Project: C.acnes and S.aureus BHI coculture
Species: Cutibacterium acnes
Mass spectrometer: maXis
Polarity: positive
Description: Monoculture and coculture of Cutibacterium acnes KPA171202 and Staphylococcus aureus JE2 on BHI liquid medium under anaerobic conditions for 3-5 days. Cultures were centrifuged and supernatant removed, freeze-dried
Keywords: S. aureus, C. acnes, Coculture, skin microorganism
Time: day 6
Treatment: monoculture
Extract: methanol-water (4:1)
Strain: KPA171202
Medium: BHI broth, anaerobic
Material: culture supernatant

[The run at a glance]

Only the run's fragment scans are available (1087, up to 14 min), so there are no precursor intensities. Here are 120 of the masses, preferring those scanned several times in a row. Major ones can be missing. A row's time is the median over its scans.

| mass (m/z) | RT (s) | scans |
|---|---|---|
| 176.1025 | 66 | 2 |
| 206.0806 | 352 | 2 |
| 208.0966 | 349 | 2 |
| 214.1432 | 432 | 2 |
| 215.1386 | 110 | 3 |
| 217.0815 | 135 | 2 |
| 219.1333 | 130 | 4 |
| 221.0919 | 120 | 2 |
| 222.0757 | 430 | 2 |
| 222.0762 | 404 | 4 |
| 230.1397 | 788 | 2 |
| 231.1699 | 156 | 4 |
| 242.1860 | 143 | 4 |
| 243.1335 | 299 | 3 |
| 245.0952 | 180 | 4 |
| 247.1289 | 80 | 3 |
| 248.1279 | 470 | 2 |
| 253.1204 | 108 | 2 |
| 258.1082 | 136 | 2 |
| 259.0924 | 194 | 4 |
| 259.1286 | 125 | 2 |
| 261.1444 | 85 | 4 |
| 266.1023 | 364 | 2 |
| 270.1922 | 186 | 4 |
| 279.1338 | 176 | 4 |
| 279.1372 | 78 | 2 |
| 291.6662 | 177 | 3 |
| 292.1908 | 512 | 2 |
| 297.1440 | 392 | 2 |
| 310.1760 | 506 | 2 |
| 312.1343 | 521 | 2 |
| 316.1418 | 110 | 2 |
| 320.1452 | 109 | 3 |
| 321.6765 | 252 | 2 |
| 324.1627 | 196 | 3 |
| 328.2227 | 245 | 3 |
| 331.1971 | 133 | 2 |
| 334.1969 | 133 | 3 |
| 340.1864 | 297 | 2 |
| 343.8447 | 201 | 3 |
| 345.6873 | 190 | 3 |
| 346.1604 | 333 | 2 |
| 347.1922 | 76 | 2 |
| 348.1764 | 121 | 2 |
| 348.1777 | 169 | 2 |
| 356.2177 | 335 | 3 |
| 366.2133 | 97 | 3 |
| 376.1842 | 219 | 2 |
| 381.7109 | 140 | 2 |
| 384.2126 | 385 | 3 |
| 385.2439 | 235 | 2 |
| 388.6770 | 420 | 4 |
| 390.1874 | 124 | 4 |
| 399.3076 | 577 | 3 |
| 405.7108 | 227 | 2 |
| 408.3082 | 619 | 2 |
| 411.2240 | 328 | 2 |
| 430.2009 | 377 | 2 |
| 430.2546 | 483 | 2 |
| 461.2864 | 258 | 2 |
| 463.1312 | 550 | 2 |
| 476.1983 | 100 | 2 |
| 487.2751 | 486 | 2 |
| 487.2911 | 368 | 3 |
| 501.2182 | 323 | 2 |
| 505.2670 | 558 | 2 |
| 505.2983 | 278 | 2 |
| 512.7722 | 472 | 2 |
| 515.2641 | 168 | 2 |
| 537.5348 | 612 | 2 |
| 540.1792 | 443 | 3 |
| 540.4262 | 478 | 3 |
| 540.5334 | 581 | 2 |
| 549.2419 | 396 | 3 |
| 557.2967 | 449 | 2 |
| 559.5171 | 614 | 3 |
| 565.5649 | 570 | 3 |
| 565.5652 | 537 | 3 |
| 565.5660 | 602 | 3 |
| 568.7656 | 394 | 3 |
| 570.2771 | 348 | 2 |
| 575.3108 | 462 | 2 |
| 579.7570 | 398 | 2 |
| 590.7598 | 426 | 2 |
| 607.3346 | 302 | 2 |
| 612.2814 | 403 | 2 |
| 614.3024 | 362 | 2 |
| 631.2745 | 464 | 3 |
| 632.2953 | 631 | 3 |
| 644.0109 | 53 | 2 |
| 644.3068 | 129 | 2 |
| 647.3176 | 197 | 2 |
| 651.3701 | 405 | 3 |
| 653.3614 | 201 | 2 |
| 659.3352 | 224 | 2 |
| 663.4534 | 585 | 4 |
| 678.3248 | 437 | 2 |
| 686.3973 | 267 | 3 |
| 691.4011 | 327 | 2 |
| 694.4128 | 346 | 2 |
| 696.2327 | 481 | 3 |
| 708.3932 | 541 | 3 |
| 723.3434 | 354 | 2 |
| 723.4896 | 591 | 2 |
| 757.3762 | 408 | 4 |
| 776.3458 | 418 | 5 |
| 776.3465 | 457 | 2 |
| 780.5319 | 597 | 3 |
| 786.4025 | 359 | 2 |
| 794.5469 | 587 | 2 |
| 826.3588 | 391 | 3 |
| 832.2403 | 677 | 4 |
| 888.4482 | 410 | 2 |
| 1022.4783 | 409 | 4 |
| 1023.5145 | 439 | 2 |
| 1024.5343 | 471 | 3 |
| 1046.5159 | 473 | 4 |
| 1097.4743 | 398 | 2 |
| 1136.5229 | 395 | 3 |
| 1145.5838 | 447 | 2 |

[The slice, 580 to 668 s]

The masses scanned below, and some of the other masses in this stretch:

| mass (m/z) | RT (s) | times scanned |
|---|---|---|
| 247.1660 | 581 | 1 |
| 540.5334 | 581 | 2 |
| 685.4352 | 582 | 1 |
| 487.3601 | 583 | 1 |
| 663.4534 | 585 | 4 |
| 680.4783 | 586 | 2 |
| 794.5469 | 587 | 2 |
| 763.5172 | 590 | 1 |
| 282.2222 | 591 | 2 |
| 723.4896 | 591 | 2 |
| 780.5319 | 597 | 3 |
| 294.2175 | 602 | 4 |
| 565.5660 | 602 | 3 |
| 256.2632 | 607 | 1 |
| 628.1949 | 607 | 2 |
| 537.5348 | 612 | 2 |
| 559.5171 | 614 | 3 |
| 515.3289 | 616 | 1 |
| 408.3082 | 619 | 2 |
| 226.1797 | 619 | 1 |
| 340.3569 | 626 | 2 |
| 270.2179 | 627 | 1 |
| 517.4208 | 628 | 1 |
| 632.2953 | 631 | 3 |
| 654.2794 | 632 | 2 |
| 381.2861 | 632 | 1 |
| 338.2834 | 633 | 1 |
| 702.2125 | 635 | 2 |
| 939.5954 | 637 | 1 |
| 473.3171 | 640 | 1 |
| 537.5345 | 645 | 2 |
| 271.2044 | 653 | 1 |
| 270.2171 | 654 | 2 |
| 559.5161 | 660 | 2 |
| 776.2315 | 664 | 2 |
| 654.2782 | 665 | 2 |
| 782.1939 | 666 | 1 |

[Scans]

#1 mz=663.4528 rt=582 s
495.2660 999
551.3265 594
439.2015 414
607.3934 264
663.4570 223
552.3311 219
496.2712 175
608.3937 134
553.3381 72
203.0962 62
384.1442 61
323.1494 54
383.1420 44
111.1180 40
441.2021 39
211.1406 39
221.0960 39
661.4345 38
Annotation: [M+H]+ of C42H63O4P, probably Tris(2,4-di-tert-butylphenyl)phosphate, CC(C)(C)c1ccc(OP(=O)(Oc2ccc(C(C)(C)C)cc2C(C)(C)C)Oc2ccc(C(C)(C)C)cc2C(C)(C)C)c(C(C)(C)C)c1.

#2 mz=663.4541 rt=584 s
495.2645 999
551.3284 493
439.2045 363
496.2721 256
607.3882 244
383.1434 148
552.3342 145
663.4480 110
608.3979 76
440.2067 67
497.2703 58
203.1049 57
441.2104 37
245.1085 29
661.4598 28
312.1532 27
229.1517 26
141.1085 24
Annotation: [M+H]+ of C42H63O4P, probably Tris(2,4-di-tert-butylphenyl)phosphate, CC(C)(C)c1ccc(OP(=O)(Oc2ccc(C(C)(C)C)cc2C(C)(C)C)Oc2ccc(C(C)(C)C)cc2C(C)(C)C)c(C(C)(C)C)c1. Confidence 0.82. Likely class: Organic phosphoric acids and derivatives.
Fragment ions: 495.2645 = C30H40O4P+; 496.2721 = C30H41O4P+•; 551.3284 = C34H48O4P+; 607.3882 = C38H56O4P+; 663.4480 = C42H64O4P+ (precursor)
Candidates for C42H63O4P [M+H]+, with the chance of each: 0.82 Tris(2,4-di-tert-butylphenyl)phosphate, CC(C)(C)c1ccc(OP(=O)(Oc2ccc(C(C)(C)C)cc2C(C)(C)C)Oc2ccc(C(C)(C)C)cc2C(C)(C)C)c(C(C)(C)C)c1; 0.18 not listed

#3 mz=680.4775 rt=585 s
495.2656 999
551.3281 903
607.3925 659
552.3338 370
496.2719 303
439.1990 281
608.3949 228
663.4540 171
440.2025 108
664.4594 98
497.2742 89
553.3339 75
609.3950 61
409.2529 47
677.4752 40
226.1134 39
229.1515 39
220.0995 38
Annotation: Elutes with scan 1, and together they fit one molecule, C42H63O4P, as [M+H]+ there and [M+NH4]+ here. [M+NH4]+ of C42H63O4P, probably Tris(2,4-di-tert-butylphenyl)phosphate, CC(C)(C)c1ccc(OP(=O)(Oc2ccc(C(C)(C)C)cc2C(C)(C)C)Oc2ccc(C(C)(C)C)cc2C(C)(C)C)c(C(C)(C)C)c1. Confidence 0.79.
Fragment ions: 495.2656 = C30H40O4P+; 496.2719 = C30H41O4P+•; 551.3281 = C34H48O4P+
Candidates for C42H63O4P [M+NH4]+, with the chance of each: 0.79 Tris(2,4-di-tert-butylphenyl)phosphate, CC(C)(C)c1ccc(OP(=O)(Oc2ccc(C(C)(C)C)cc2C(C)(C)C)Oc2ccc(C(C)(C)C)cc2C(C)(C)C)c(C(C)(C)C)c1; 0.21 not listed

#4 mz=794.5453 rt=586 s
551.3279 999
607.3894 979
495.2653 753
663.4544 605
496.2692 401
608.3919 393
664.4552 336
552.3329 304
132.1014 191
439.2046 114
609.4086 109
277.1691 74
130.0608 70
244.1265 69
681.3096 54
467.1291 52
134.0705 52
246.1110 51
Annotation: Fragments with one fitting formula: 134.0705 C7H8N3+, 132.1014 C6H14NO2+.

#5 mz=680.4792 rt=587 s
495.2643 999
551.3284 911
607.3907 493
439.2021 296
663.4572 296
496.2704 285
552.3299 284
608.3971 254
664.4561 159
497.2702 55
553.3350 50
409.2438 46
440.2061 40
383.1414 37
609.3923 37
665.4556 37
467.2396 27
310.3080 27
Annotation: Comes out with scan 1, and the two masses fit one molecule, C42H63O4P, as [M+H]+ there and [M+NH4]+ here. [M+NH4]+ of C42H63O4P, probably Tris(2,4-di-tert-butylphenyl)phosphate, CC(C)(C)c1ccc(OP(=O)(Oc2ccc(C(C)(C)C)cc2C(C)(C)C)Oc2ccc(C(C)(C)C)cc2C(C)(C)C)c(C(C)(C)C)c1. Confidence 0.80. Likely class: Organic phosphoric acids and derivatives.
Fragment ions: 439.2021 = C26H32O4P+; 495.2643 = C30H40O4P+; 551.3284 = C34H48O4P+; 607.3907 = C38H56O4P+; 608.3971 = C38H57O4P+•; 664.4561 = C42H65O4P+•
Candidates for C42H63O4P [M+NH4]+, with the chance of each: 0.80 Tris(2,4-di-tert-butylphenyl)phosphate, CC(C)(C)c1ccc(OP(=O)(Oc2ccc(C(C)(C)C)cc2C(C)(C)C)Oc2ccc(C(C)(C)C)cc2C(C)(C)C)c(C(C)(C)C)c1; 0.20 not listed

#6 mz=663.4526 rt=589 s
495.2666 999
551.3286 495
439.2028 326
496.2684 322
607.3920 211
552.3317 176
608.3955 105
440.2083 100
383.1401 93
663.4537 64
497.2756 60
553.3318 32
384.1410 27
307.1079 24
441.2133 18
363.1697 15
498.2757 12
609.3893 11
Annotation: The ion is C42H64O4P+.

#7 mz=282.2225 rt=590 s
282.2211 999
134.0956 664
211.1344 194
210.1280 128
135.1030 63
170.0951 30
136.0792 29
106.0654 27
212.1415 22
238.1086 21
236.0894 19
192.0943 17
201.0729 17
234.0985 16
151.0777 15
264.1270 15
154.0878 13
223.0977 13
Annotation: [M+H]+ of C20H27N; best candidate, uncertain: N-phenyl-4-(2,4,4-trimethylpentan-2-yl)aniline, CC(C)(C)CC(C)(C)c1ccc(Nc2ccccc2)cc1. Confidence 0.55. Likely class: Benzene and substituted derivatives.
Fragment ions: 106.0654 = C7H8N+; 134.0956 = C9H12N+; 170.0951 = C12H12N+; 211.1344 = C15H17N+•; 282.2211 = C20H28N+ (precursor)
Candidates for C20H27N [M+H]+, with the chance of each: 0.55 N-phenyl-4-(2,4,4-trimethylpentan-2-yl)aniline, CC(C)(C)CC(C)(C)c1ccc(Nc2ccccc2)cc1; 0.10 DBDPA, CC(C)(C)c1ccc(Nc2ccc(C(C)(C)C)cc2)cc1; 0.06 4-(2-methylheptan-2-yl)-N-phenylaniline, CCCCCC(C)(C)c1ccc(Nc2ccccc2)cc1; 0.29 not listed

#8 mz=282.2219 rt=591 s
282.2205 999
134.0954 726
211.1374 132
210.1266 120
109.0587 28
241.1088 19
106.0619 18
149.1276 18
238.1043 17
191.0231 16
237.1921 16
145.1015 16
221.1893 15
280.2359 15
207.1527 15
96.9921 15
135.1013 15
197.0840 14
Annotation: Ion C20H28N+, likely [M+H]+ of C20H27N; structure open. This scan alone may not settle the call. Confidence 0.80.
Fragment ions: 134.0954 = C9H12N+; 210.1266 = C15H16N+; 282.2205 = C20H28N+ (precursor)

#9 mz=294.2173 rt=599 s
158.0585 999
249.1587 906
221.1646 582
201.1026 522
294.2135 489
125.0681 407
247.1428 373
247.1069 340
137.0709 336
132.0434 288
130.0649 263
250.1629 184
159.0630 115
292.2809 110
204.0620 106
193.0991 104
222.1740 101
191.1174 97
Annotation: Mass differences fit C2H7N to 249.1587. Fragments with one fitting formula: 137.0709 C7H9N2O+, 130.0649 C9H8N+.

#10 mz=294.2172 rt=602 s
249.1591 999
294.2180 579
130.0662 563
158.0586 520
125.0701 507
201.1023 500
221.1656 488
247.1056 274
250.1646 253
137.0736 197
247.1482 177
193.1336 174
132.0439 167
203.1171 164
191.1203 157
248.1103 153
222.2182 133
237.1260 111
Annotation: Mass differences fit C2H7N to 249.1591.

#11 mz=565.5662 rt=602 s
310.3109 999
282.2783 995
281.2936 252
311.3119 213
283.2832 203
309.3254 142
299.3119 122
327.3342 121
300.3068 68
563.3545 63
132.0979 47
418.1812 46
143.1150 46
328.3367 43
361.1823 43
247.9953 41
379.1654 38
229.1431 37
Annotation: Tentative composition C36H73N2O2+. This spectrum alone may not be enough to confirm it.

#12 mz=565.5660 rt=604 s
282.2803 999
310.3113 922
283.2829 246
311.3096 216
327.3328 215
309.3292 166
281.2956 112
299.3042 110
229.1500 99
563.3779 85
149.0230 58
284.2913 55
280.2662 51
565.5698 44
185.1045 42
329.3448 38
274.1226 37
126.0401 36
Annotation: Tentative composition C36H73N2O2+. This spectrum alone may not be enough to confirm it.

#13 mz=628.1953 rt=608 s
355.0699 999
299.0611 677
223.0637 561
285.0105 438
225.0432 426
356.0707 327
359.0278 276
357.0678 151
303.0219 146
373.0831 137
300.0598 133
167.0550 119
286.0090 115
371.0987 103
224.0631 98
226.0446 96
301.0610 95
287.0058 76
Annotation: Reads as siloxane background ion. Confidence 0.95.

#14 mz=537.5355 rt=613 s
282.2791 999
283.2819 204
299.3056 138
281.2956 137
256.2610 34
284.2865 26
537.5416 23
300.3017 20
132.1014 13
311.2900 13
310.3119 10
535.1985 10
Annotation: [M+H]+ of C34H68N2O2; a weak lead is N-[2-(hexadecanoylamino)ethyl]hexadecanamide, CCCCCCCCCCCCCCCC(=O)NCCNC(=O)CCCCCCCCCCCCCCC or something close to it. Confidence 0.68. Likely class: Fatty Acyls.
Fragment ions: 282.2791 = C18H36NO+; 299.3056 = C18H39N2O+

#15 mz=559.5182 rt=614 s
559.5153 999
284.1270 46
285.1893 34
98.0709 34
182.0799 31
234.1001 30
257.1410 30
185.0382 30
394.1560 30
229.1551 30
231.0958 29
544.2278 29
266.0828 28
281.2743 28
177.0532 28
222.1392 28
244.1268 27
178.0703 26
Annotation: Comes out with scan 14, and the two masses fit one molecule, C34H68N2O2, as [M+H]+ there and [M+Na]+ here. So this ion is probably C34H68N2NaO2+.

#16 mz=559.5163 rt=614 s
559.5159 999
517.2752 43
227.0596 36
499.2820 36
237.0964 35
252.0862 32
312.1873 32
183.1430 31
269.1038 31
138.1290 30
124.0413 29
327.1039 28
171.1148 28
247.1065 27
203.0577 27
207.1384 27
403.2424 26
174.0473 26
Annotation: Comes out with scan 14, and together they fit one molecule, C34H68N2O2, as [M+H]+ there and [M+Na]+ here. So this ion is probably C34H68N2NaO2+.

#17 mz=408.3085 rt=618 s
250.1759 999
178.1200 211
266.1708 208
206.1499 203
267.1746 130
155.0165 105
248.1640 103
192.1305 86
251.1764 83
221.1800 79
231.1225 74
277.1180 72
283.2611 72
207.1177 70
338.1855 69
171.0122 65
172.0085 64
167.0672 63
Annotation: Tentative composition C22H43NNaO4+. This scan alone may not settle the call. Confidence 0.80.
Fragment ions: 167.0672 = C7H12NaO3+; 178.1200 = C9H17NNaO+; 206.1499 = C11H21NNaO+; 250.1759 = C13H25NNaO2+; 266.1708 = C13H25NNaO3+; 283.2611 = C18H35O2+

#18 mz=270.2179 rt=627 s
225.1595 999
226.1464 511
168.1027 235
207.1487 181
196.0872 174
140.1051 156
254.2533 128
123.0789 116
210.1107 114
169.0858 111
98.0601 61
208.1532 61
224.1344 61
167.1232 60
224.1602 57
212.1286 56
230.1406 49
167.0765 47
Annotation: Tentative composition C14H28N3O2+.

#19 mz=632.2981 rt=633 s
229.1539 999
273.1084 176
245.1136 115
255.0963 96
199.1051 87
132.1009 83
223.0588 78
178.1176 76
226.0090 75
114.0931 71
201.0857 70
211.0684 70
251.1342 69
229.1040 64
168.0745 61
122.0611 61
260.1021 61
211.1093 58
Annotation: No confident match or formula.

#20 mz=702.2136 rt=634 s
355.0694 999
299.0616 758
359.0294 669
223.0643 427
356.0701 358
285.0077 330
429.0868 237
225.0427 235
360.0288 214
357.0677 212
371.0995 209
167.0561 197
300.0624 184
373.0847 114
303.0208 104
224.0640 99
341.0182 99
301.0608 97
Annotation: Reads as siloxane background ion. Confidence 0.95.

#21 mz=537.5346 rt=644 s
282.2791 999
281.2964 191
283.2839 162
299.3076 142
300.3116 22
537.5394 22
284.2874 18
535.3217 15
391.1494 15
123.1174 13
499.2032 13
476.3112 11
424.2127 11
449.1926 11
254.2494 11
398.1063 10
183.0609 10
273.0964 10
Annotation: Tentative formulas, best first: C34H69N2O2+ 0.13.

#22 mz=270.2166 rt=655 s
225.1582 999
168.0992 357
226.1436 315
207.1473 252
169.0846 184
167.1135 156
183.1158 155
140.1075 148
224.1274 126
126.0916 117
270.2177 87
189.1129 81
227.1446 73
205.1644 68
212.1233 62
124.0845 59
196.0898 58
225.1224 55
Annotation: The ion is C14H28N3O2+. This scan alone may not settle the call.

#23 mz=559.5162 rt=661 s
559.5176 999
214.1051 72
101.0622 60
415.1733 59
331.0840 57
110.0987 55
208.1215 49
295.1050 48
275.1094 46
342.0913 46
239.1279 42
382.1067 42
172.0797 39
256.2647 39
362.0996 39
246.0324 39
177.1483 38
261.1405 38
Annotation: The ion is C34H68N2NaO2+. This ion alone may not settle the call.

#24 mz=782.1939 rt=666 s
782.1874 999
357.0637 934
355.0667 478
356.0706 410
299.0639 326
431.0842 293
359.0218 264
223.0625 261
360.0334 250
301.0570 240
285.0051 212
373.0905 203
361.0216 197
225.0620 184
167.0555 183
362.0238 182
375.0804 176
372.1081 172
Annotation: Fragments with one fitting formula: 167.0555 C6H7N4O2+.

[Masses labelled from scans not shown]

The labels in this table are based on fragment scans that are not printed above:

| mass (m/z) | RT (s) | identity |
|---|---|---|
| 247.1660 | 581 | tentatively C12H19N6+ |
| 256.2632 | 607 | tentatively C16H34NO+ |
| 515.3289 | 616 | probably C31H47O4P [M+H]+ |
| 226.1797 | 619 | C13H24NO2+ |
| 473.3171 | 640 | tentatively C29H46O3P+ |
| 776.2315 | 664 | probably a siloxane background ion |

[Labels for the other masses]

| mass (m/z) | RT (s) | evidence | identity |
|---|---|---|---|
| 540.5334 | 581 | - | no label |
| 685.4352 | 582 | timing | probably [M+Na]+ of the molecule that gives 663.4534 (likely Tris(2,4-di-tert-butylphenyl)phosphate), usually a lab contaminant |
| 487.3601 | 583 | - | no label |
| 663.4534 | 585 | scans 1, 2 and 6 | likely Tris(2,4-di-tert-butylphenyl)phosphate, C42H63O4P [M+H]+, usually a lab contaminant |
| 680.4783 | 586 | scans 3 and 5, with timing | probably [M+NH4]+ of the molecule that gives 663.4534 (likely Tris(2,4-di-tert-butylphenyl)phosphate), usually a lab contaminant |
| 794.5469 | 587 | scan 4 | no label |
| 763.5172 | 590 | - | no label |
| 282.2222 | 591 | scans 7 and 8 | tentatively N-phenyl-4-(2,4,4-trimethylpentan-2-yl)aniline, C20H27N [M+H]+, usually a lab contaminant |
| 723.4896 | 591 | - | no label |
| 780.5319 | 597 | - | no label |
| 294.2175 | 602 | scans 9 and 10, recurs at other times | no label (perhaps background, or a peak's tail) |
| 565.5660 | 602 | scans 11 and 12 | tentatively C36H73N2O2+ |
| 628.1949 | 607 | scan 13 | probably a siloxane background ion |
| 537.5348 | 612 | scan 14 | tentatively N-[2-(hexadecanoylamino)ethyl]hexadecanamide or an isomer, C34H68N2O2 [M+H]+, usually a lab contaminant |
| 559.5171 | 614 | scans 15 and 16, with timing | probably [M+Na]+ of the molecule that gives 537.5348 (tentatively N-[2-(hexadecanoylamino)ethyl]hexadecanamide or an isomer), usually a lab contaminant |
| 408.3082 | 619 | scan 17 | tentatively C22H43NNaO4+ |
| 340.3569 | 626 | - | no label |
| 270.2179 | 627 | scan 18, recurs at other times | tentatively C14H28N3O2+ (perhaps background, or a peak's tail) |
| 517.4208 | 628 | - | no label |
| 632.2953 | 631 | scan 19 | no label |
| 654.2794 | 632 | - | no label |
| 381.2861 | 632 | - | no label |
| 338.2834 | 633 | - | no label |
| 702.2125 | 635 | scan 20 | probably a siloxane background ion |
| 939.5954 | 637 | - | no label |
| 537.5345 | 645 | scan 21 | no label |
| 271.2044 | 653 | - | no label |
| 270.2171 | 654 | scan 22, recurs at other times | probably C14H28N3O2+ (perhaps background, or a peak's tail) |
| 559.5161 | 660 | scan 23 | probably C34H68N2NaO2+ |
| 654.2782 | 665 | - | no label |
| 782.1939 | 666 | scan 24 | no label |

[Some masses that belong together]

- At 585 s, 3 masses probably come from one molecule, likely Tris(2,4-di-tert-butylphenyl)phosphate (C42H63O4P), usually a lab contaminant: 663.4534 [M+H]+, 685.4352 [M+Na]+ and 680.4783 [M+NH4]+.
- At 612 s, 2 masses probably come from one molecule, tentatively N-[2-(hexadecanoylamino)ethyl]hexadecanamide or an isomer (C34H68N2O2), usually a lab contaminant: 537.5348 [M+H]+ and 559.5171 [M+Na]+.